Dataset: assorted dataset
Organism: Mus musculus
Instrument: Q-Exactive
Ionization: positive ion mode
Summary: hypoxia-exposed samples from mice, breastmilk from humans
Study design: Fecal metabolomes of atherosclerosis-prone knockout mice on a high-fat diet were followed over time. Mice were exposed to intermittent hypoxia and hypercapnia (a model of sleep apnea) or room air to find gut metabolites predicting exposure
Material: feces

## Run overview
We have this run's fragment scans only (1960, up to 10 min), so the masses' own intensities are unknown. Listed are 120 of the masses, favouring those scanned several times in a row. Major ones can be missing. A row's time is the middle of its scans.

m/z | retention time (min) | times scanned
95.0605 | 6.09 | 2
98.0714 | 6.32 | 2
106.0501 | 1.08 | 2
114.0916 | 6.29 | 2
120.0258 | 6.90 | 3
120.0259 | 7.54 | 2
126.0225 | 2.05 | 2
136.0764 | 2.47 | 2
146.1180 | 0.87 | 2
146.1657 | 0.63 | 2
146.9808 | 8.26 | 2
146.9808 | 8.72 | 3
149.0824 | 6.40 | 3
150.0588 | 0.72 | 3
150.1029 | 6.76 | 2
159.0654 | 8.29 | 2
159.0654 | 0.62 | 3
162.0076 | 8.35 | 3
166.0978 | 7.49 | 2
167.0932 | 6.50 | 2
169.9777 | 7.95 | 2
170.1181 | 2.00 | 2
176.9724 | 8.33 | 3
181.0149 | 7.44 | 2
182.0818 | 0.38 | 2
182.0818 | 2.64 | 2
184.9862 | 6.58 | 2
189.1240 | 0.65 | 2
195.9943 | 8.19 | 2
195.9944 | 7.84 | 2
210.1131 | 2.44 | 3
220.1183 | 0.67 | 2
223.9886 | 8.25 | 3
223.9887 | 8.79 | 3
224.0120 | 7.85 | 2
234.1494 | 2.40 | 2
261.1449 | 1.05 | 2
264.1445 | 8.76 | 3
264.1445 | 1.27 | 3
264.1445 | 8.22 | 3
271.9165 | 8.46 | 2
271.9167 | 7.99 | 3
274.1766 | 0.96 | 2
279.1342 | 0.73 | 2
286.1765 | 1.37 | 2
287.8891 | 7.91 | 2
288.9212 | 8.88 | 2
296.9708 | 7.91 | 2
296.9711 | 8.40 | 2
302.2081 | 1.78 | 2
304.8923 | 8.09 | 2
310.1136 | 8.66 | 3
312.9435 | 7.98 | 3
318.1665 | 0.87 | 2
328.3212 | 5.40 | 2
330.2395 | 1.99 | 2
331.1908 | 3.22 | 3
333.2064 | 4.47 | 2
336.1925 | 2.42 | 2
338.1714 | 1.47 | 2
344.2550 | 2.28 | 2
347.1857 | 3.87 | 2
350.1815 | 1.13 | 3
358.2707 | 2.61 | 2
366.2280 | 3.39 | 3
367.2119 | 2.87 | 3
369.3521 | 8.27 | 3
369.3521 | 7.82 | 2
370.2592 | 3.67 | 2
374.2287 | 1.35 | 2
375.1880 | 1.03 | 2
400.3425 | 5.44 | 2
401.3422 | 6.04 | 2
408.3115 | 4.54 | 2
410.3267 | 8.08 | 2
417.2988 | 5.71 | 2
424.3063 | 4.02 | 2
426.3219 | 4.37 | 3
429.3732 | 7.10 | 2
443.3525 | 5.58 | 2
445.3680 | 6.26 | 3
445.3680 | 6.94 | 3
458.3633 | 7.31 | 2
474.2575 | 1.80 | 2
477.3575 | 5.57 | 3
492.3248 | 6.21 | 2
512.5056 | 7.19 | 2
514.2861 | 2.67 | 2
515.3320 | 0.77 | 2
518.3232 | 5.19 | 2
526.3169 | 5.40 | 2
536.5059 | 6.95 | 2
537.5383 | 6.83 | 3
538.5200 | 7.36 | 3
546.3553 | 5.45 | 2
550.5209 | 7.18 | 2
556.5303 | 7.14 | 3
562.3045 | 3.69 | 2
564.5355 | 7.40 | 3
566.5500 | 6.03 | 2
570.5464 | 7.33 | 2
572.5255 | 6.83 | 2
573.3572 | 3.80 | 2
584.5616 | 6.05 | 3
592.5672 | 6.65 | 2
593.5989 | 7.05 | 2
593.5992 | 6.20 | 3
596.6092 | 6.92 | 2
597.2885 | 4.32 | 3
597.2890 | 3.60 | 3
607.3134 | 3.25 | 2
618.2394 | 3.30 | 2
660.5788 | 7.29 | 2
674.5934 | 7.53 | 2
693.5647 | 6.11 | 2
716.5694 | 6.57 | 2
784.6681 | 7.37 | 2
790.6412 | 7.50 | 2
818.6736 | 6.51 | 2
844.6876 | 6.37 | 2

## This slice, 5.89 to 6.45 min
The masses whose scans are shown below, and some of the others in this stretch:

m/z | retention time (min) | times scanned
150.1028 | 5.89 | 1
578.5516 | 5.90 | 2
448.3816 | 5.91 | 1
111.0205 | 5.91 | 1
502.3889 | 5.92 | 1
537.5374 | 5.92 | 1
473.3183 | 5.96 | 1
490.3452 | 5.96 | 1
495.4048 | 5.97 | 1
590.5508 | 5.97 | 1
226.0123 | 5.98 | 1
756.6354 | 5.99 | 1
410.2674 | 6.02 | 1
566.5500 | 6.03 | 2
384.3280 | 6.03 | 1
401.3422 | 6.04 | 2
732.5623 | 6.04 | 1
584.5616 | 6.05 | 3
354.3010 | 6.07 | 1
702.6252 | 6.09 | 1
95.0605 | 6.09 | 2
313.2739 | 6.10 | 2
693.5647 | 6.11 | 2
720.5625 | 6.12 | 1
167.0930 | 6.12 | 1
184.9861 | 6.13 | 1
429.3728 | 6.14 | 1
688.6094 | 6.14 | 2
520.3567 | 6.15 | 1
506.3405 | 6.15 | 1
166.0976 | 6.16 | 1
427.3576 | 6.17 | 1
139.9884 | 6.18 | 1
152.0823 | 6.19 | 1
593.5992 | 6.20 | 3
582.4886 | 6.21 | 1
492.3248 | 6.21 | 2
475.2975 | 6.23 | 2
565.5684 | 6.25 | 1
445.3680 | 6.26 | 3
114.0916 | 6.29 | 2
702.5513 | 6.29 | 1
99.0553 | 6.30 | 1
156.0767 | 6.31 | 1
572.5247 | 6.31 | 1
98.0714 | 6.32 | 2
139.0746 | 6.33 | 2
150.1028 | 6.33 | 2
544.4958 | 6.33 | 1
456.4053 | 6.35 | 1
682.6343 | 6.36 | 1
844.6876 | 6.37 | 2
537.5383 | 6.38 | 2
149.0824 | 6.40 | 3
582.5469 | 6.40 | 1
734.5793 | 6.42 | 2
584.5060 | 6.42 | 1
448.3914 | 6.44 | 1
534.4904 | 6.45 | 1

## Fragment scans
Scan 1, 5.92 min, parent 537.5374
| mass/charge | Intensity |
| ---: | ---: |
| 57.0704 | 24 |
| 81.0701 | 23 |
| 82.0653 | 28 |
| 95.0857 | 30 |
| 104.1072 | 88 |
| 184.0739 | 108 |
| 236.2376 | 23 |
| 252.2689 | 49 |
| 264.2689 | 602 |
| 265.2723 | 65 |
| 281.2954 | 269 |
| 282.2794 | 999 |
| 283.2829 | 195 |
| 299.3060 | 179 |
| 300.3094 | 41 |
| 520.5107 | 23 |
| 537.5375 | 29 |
Best ion formula, uncertain: C34H69N2O2+. Confidence 0.63.
Structure candidates for C34H68N2O2 [M+H]+, most likely first:
  N-[2-(hexadecanoylamino)ethyl]hexadecanamide, CCCCCCCCCCCCCCCC(=O)NCCNC(=O)CCCCCCCCCCCCCCC (33%)
  N-(2-aminoethyl)-N-hexadecanoylhexadecanamide, CCCCCCCCCCCCCCCC(=O)N(CCN)C(=O)CCCCCCCCCCCCCCC (4%)
  other (63%)

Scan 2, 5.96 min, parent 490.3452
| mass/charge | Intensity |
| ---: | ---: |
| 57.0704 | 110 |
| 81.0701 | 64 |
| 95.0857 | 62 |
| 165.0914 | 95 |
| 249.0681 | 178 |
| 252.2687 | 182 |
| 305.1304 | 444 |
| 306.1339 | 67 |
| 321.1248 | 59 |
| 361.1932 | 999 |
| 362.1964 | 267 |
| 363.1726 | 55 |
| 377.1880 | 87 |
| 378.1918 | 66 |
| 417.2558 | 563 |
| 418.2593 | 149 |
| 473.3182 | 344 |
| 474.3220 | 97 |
Mass differences fit NH3 to 473.3182. Best ion formula, uncertain: C29H49NO3P+. Confidence 0.77. Likely class: Benzene and substituted derivatives. This scan alone may not settle the call.
Structure candidates for C29H45O3P [M+NH4]+, most likely first:
  bis(2,4-ditert-butylphenyl) methyl phosphite, COP(Oc1ccc(C(C)(C)C)cc1C(C)(C)C)Oc1ccc(C(C)(C)C)cc1C(C)(C)C (29%)
  CC(C)(C)c1ccc(OP(C)(=O)Oc2ccc(C(C)(C)C)cc2C(C)(C)C)c(C(C)(C)C)c1 (8%)
  other (63%)

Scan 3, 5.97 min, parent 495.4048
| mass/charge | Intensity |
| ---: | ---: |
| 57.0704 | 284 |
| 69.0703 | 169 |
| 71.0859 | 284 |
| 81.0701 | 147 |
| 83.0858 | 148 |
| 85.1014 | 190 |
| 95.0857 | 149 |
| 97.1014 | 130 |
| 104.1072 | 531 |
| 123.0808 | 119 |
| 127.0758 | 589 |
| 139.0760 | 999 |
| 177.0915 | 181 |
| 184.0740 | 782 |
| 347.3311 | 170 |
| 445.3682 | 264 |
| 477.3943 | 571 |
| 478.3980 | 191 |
Mass differences fit H2O to 477.3943. Low-mass fragments fit 139.0760 C8H11O2+, 127.0758 C7H11O2+, 104.1072 C5H14NO+, 71.0859 C5H11+, 57.0704 C4H9+. Commonly read as 104.1072 (choline), though other structures fit. Formula: undetermined. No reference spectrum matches.

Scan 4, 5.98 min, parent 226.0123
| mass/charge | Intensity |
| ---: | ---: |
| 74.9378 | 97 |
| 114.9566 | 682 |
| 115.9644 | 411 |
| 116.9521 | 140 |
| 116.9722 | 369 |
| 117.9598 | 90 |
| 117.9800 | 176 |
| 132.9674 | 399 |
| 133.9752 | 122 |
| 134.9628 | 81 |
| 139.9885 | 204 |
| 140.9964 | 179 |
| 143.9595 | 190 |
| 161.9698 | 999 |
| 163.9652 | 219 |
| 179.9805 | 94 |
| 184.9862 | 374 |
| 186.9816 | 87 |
Reads as inorganic or metal-containing ion. Confidence 0.80.

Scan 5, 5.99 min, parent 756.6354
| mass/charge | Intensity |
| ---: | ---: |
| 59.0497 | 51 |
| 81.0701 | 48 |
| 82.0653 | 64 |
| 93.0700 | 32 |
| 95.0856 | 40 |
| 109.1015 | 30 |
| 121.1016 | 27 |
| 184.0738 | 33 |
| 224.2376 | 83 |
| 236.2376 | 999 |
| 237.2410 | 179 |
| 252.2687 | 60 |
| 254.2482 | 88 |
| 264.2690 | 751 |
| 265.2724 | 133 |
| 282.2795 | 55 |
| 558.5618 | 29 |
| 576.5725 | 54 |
Level 3: HexCer 38:1;O2 | C44H85NO8 | [M+H]+. Only the total of carbons and double bonds is known.

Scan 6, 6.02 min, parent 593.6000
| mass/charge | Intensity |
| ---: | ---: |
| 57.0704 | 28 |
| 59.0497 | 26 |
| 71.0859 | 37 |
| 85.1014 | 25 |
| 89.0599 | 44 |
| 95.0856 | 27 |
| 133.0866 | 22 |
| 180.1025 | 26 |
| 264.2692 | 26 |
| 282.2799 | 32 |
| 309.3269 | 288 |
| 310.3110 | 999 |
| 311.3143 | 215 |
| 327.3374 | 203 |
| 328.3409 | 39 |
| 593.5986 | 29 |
[M+H]+ of C38H76N2O2; probably CCCCCCCCCCCCCCCCCC(=O)NCCNC(=O)CCCCCCCCCCCCCCCCC or a near isomer. Confidence 0.74. Likely class: Fatty Acyls.

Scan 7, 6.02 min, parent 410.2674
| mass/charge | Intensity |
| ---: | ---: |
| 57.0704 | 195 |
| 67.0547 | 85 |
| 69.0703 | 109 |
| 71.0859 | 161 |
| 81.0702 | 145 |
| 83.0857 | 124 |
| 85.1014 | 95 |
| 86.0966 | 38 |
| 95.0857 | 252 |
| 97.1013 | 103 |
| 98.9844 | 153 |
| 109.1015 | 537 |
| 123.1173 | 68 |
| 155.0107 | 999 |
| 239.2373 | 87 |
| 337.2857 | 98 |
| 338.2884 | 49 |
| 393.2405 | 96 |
Ion C19H41NO6P+, likely [M+NH4]+ of C19H37O6P; structure open. Confidence 0.88. Likely class: Glycerophospholipids.
Structure candidates for C19H37O6P [M+NH4]+, most likely first:
  CPA(16:0/0:0), CCCCCCCCCCCCCCCC(=O)OCC1COP(=O)(O)O1 (60%)
  other (40%)

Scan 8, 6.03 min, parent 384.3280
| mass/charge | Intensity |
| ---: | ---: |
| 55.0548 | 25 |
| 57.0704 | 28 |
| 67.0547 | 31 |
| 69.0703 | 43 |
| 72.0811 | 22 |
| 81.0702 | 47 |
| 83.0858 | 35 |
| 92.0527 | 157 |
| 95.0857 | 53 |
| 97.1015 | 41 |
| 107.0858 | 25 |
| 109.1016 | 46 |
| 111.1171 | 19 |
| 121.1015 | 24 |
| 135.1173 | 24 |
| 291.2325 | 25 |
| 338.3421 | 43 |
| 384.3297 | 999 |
Low-mass fragments fit 109.1016 C8H13+, 97.1015 C7H13+, 95.0857 C7H11+, 81.0702 C6H9+, 69.0703 C5H9+. Formula: undetermined. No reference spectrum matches.

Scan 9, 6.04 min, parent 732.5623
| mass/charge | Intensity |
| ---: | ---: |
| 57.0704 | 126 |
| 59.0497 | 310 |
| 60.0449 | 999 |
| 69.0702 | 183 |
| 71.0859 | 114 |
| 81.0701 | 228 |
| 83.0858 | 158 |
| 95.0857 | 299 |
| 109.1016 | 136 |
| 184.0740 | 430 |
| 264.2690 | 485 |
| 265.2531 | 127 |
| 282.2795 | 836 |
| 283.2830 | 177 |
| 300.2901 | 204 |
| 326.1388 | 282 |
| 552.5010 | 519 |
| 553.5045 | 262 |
Mass differences fit C6H12O6 to 552.5010. Low-mass fragments fit 95.0857 C7H11+, 81.0701 C6H9+, 69.0702 C5H9+, 60.0449 C2H6NO+, 59.0497 C3H7O+. Formula candidates: C40H78NO10+ 0.77. The first would be C40H77NO10 as [M+H]+. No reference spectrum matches.

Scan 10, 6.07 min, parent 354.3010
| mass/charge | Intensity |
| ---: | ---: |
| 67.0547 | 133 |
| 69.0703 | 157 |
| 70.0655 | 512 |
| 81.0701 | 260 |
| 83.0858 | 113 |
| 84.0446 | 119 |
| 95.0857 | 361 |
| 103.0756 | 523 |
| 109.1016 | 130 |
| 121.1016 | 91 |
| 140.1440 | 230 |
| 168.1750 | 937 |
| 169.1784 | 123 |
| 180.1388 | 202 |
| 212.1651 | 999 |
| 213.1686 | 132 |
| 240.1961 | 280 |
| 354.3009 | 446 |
Composition C21H40NO3+; not identified further. This scan alone may not settle the call. Confidence 0.94.

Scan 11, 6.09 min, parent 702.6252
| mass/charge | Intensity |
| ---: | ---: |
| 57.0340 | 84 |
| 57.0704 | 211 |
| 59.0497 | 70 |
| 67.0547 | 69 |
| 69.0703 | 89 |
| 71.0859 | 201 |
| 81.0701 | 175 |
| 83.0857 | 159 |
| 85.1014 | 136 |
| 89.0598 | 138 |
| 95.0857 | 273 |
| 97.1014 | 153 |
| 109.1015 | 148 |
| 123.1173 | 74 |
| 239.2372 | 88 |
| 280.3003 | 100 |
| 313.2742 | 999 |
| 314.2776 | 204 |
Ion C41H84NO7+, likely [M+NH4]+ of C41H80O7; structure open. Confidence 0.72.

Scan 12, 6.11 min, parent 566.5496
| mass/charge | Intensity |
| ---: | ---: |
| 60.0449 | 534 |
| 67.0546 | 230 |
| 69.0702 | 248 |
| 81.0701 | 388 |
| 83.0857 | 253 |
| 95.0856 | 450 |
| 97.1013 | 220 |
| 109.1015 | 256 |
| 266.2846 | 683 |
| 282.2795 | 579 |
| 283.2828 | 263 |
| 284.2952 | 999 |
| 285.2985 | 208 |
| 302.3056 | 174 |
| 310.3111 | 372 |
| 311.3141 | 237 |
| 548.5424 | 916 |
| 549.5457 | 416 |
Best ion formula, uncertain: C36H72NO3+. Confidence 0.82.

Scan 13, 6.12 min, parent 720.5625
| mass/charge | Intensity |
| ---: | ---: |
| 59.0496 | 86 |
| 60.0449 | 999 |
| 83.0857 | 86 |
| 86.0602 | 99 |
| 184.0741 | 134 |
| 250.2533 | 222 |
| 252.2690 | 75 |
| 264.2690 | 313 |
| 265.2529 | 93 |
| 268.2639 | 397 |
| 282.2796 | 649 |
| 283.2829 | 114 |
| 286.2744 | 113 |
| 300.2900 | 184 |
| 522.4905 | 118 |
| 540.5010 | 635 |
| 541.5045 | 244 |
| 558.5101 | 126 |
Lipid HexCer 33:0;O4 (C39H77NO10, [M+H]+); chains and positions are not fixed. Confidence 0.97.

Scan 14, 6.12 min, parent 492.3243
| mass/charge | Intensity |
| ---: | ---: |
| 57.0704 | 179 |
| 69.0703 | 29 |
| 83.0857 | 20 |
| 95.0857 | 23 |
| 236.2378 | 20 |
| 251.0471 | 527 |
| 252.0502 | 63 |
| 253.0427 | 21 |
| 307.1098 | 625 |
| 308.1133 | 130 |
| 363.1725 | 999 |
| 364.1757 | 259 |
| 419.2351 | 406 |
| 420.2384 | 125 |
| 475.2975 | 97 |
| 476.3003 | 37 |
Tentatively bis(2,4-ditert-butylphenyl) hydrogen phosphate, CC(C)(C)c1ccc(OP(=O)(O)Oc2ccc(C(C)(C)C)cc2C(C)(C)C)c(C(C)(C)C)c1 (C28H43O4P, [M+NH4]+). Confidence 0.64. Likely class: Organic phosphoric acids and derivatives.
Structure candidates for C28H43O4P [M+NH4]+, most likely first:
  bis(2,4-ditert-butylphenyl) hydrogen phosphate, CC(C)(C)c1ccc(OP(=O)(O)Oc2ccc(C(C)(C)C)cc2C(C)(C)C)c(C(C)(C)C)c1 (64%)
  bis(2,6-ditert-butylphenyl) hydrogen phosphate, CC(C)(C)c1cccc(C(C)(C)C)c1OP(=O)(O)Oc1c(C(C)(C)C)cccc1C(C)(C)C (4%)
  bis(3,5-ditert-butylphenyl) hydrogen phosphate, CC(C)(C)c1cc(OP(=O)(O)Oc2cc(C(C)(C)C)cc(C(C)(C)C)c2)cc(C(C)(C)C)c1 (3%)
  other (29%)

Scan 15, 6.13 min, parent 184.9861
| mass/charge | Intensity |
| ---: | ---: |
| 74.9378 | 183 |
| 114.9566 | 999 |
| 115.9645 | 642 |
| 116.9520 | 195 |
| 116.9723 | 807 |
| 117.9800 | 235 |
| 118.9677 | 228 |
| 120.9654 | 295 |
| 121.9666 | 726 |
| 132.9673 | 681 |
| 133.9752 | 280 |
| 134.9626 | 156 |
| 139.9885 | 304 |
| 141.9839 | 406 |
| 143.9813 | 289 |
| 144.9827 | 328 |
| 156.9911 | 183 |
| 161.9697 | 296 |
Reads as inorganic or metal-containing ion. Confidence 0.80.

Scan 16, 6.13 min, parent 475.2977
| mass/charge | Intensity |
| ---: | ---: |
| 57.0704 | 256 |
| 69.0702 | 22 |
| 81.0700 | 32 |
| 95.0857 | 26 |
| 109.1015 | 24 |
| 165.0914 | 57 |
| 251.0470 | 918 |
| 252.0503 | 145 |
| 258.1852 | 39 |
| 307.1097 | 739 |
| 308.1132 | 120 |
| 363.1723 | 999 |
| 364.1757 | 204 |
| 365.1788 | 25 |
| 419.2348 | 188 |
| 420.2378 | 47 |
Comes out with scan 14, and the two masses fit one molecule, C28H43O4P, as [M+NH4]+ there and [M+H]+ here. The ion is then C28H44O4P+.

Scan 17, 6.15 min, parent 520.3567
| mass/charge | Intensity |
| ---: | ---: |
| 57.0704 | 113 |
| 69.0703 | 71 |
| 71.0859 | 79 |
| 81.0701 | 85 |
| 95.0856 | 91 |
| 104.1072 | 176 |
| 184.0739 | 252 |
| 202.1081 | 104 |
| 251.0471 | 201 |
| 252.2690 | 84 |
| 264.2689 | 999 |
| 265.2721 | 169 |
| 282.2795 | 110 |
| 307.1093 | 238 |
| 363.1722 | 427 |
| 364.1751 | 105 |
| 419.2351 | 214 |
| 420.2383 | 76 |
Low-mass fragments fit 104.1072 C5H14NO+, 95.0856 C7H11+, 81.0701 C6H9+, 71.0859 C5H11+, 57.0704 C4H9+. Commonly read as 104.1072 (choline), though other structures fit. Formula candidates: C30H51NO4P+ 0.69. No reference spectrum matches.

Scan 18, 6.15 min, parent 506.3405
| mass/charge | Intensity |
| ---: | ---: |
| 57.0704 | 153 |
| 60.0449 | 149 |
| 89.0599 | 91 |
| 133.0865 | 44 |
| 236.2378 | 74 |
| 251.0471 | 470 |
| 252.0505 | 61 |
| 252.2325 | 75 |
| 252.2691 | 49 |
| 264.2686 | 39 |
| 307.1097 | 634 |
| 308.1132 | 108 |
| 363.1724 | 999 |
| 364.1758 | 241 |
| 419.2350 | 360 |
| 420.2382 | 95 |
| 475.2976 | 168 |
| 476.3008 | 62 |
Mass differences fit CH5N to 475.2976. Low-mass fragments fit 89.0599 C4H9O2+, 60.0449 C2H6NO+, 57.0704 C4H9+. Formula candidates: C29H49NO4P+ 0.74. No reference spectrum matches.

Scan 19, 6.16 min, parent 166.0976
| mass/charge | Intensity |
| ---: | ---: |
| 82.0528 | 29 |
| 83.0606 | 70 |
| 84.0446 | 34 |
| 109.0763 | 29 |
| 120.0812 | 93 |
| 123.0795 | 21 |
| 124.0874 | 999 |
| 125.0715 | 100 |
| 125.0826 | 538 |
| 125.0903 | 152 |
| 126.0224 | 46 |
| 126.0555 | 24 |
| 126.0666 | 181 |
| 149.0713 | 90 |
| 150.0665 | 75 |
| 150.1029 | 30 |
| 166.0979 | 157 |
Mass differences fit C2H2O to 124.0874. Ion C8H12N3O+, likely [M+H]+ of C8H11N3O; structure open. Confidence 0.87.
Structure candidates for C8H11N3O [M+H]+, most likely first:
  N-(2,5-dimethylpyrimidin-4-yl)acetamide, CC(=O)Nc1nc(C)ncc1C (in silico) (9%)
  CC(=O)Nc1cnc(C)nc1C (in silico) (4%)
  CC(=O)Nc1nc(C)cnc1C (in silico) (4%)
  other (83%)

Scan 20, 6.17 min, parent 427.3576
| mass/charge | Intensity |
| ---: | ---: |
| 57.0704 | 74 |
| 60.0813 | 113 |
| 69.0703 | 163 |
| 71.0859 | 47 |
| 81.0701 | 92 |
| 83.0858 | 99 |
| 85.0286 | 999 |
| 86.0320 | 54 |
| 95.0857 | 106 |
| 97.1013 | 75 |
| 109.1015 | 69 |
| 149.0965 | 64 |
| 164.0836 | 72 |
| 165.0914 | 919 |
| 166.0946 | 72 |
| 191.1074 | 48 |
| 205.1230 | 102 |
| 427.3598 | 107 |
Best ion formula, uncertain: C29H47O2+. Confidence 0.63.
Structure candidates for C29H46O2 [M+H]+, most likely first:
  CC(C)=CCCC(C)=CCCC(C)CCCC1(C)CCc2c(C)c(O)c(C)c(C)c2O1 (45%)
  other (55%)

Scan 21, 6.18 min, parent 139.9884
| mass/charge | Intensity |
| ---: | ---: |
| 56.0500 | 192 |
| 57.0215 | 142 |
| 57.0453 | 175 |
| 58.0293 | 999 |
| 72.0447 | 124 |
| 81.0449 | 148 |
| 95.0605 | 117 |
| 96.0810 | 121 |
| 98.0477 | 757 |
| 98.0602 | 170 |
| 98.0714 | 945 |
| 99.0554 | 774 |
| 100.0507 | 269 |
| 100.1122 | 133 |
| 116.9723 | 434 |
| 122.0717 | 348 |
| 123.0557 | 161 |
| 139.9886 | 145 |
Formula: undetermined. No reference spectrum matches.

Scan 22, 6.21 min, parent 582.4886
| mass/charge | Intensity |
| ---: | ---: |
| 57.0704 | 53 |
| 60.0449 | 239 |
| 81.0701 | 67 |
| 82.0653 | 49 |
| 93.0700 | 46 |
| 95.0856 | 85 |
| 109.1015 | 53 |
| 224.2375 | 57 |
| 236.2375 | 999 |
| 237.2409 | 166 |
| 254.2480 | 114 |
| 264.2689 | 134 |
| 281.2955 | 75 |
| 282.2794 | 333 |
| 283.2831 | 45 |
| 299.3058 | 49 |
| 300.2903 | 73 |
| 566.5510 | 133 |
Formula only (level 4): C38H63NO3, [M+H]+.

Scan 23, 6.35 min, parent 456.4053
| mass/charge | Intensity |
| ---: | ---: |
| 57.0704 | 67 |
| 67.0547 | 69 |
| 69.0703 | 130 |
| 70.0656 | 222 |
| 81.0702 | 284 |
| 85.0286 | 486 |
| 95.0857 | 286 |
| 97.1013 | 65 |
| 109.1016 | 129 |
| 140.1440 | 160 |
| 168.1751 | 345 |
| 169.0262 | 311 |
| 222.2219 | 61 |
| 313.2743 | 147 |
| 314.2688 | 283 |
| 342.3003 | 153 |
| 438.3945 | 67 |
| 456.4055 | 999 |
Mass differences fit H2O to 438.3945. Low-mass fragments fit 168.1751 C11H22N+, 95.0857 C7H11+, 85.0286 C4H5O2+, 81.0702 C6H9+, 70.0656 C4H8N+. Commonly read as 70.0656 (proline immonium), though other structures fit. Formula: undetermined. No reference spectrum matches.

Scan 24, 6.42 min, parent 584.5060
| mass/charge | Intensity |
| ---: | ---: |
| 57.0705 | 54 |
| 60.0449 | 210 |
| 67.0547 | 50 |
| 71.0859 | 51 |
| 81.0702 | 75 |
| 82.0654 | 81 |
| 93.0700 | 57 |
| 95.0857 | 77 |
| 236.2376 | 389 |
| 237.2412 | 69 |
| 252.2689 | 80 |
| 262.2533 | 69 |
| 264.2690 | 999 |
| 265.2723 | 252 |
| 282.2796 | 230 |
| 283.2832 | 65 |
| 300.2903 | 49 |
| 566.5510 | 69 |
Probably Cer 38:5;O3, C38H67NO4, as [M+H-H2O]+. Confidence 0.79.

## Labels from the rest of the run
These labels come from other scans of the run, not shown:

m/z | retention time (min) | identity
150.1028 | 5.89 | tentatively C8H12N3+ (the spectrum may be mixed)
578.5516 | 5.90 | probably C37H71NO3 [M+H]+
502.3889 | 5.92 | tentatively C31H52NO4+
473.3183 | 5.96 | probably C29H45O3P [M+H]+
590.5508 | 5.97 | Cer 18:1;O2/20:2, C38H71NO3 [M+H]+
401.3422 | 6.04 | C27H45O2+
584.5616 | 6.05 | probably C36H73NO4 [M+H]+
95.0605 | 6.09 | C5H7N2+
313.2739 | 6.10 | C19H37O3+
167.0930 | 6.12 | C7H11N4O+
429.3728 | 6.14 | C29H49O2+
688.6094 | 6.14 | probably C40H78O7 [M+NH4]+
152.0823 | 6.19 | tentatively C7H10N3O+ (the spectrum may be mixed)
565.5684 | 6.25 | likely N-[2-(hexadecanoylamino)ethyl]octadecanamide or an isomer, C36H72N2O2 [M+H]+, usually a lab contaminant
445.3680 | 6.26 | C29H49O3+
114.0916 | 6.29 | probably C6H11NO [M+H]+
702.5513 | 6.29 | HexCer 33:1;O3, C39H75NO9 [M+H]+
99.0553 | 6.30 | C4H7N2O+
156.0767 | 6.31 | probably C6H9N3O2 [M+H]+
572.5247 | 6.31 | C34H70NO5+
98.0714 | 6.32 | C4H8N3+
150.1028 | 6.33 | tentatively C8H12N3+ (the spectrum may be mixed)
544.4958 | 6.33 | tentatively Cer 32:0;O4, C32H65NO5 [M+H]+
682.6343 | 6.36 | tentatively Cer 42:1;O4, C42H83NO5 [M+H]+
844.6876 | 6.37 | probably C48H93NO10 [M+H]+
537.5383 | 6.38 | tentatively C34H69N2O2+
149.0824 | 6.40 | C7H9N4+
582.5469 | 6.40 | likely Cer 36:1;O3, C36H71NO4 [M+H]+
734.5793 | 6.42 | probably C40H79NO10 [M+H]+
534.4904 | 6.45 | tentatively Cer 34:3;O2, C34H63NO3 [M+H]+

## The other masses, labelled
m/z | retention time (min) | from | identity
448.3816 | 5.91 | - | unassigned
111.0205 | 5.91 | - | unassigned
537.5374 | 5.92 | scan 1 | tentatively C34H69N2O2+
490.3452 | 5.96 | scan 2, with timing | probably [M+NH4]+ of the molecule that gives 473.3183 (C29H45O3P)
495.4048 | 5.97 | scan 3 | unassigned
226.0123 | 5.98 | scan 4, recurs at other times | probably an inorganic or metal-containing ion (perhaps background, or a peak's tail)
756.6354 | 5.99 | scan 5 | HexCer 38:1;O2, C44H85NO8 [M+H]+
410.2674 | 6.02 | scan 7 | probably C19H37O6P [M+NH4]+
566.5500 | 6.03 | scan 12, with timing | probably [M+H-H2O]+ of the molecule that gives 584.5616 (C36H73NO4)
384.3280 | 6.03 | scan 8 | unassigned
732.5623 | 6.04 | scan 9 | unassigned
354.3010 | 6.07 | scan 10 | probably C21H40NO3+
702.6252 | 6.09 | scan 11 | probably C41H80O7 [M+NH4]+
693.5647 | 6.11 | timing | probably [M+Na]+ of the molecule that gives 688.6094 (C40H78O7)
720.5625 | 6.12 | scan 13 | HexCer 33:0;O4, C39H77NO10 [M+H]+
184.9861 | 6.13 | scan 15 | probably an inorganic or metal-containing ion
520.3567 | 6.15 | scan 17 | unassigned
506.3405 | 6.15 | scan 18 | unassigned
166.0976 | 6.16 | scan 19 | probably C8H11N3O [M+H]+
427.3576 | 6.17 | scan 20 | tentatively C29H47O2+
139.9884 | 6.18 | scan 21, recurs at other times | unassigned (perhaps background, or a peak's tail)
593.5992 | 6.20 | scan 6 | likely CCCCCCCCCCCCCCCCCC(=O)NCCNC(=O)CCCCCCCCCCCCCCCCC or an isomer, C38H76N2O2 [M+H]+, usually a lab contaminant
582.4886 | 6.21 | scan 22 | probably C38H63NO3 [M+H]+
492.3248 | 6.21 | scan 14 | tentatively bis(2,4-ditert-butylphenyl) hydrogen phosphate, C28H43O4P [M+NH4]+, usually a lab contaminant
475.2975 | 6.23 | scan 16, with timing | probably [M+H]+ of the molecule that gives 492.3248 (C28H43O4P), usually a lab contaminant
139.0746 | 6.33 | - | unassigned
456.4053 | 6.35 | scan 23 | unassigned
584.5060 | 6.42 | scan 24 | likely Cer 38:5;O3, C38H67NO4 [M+H-H2O]+
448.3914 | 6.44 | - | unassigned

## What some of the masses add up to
- At 5.96 min, 2 masses probably come from one molecule, C29H45O3P: 473.3183 [M+H]+ and 490.3452 [M+NH4]+.
- At 6.05 min, 2 masses probably come from one molecule, C36H73NO4: 584.5616 [M+H]+ and 566.5500 [M+H-H2O]+.
- At 6.14 min, 2 masses probably come from one molecule, C40H78O7: 688.6094 [M+NH4]+ and 693.5647 [M+Na]+.
- At 6.21 min, 2 masses probably come from one molecule, tentatively bis(2,4-ditert-butylphenyl) hydrogen phosphate (C28H43O4P), usually a lab contaminant: 492.3248 [M+NH4]+ and 475.2975 [M+H]+.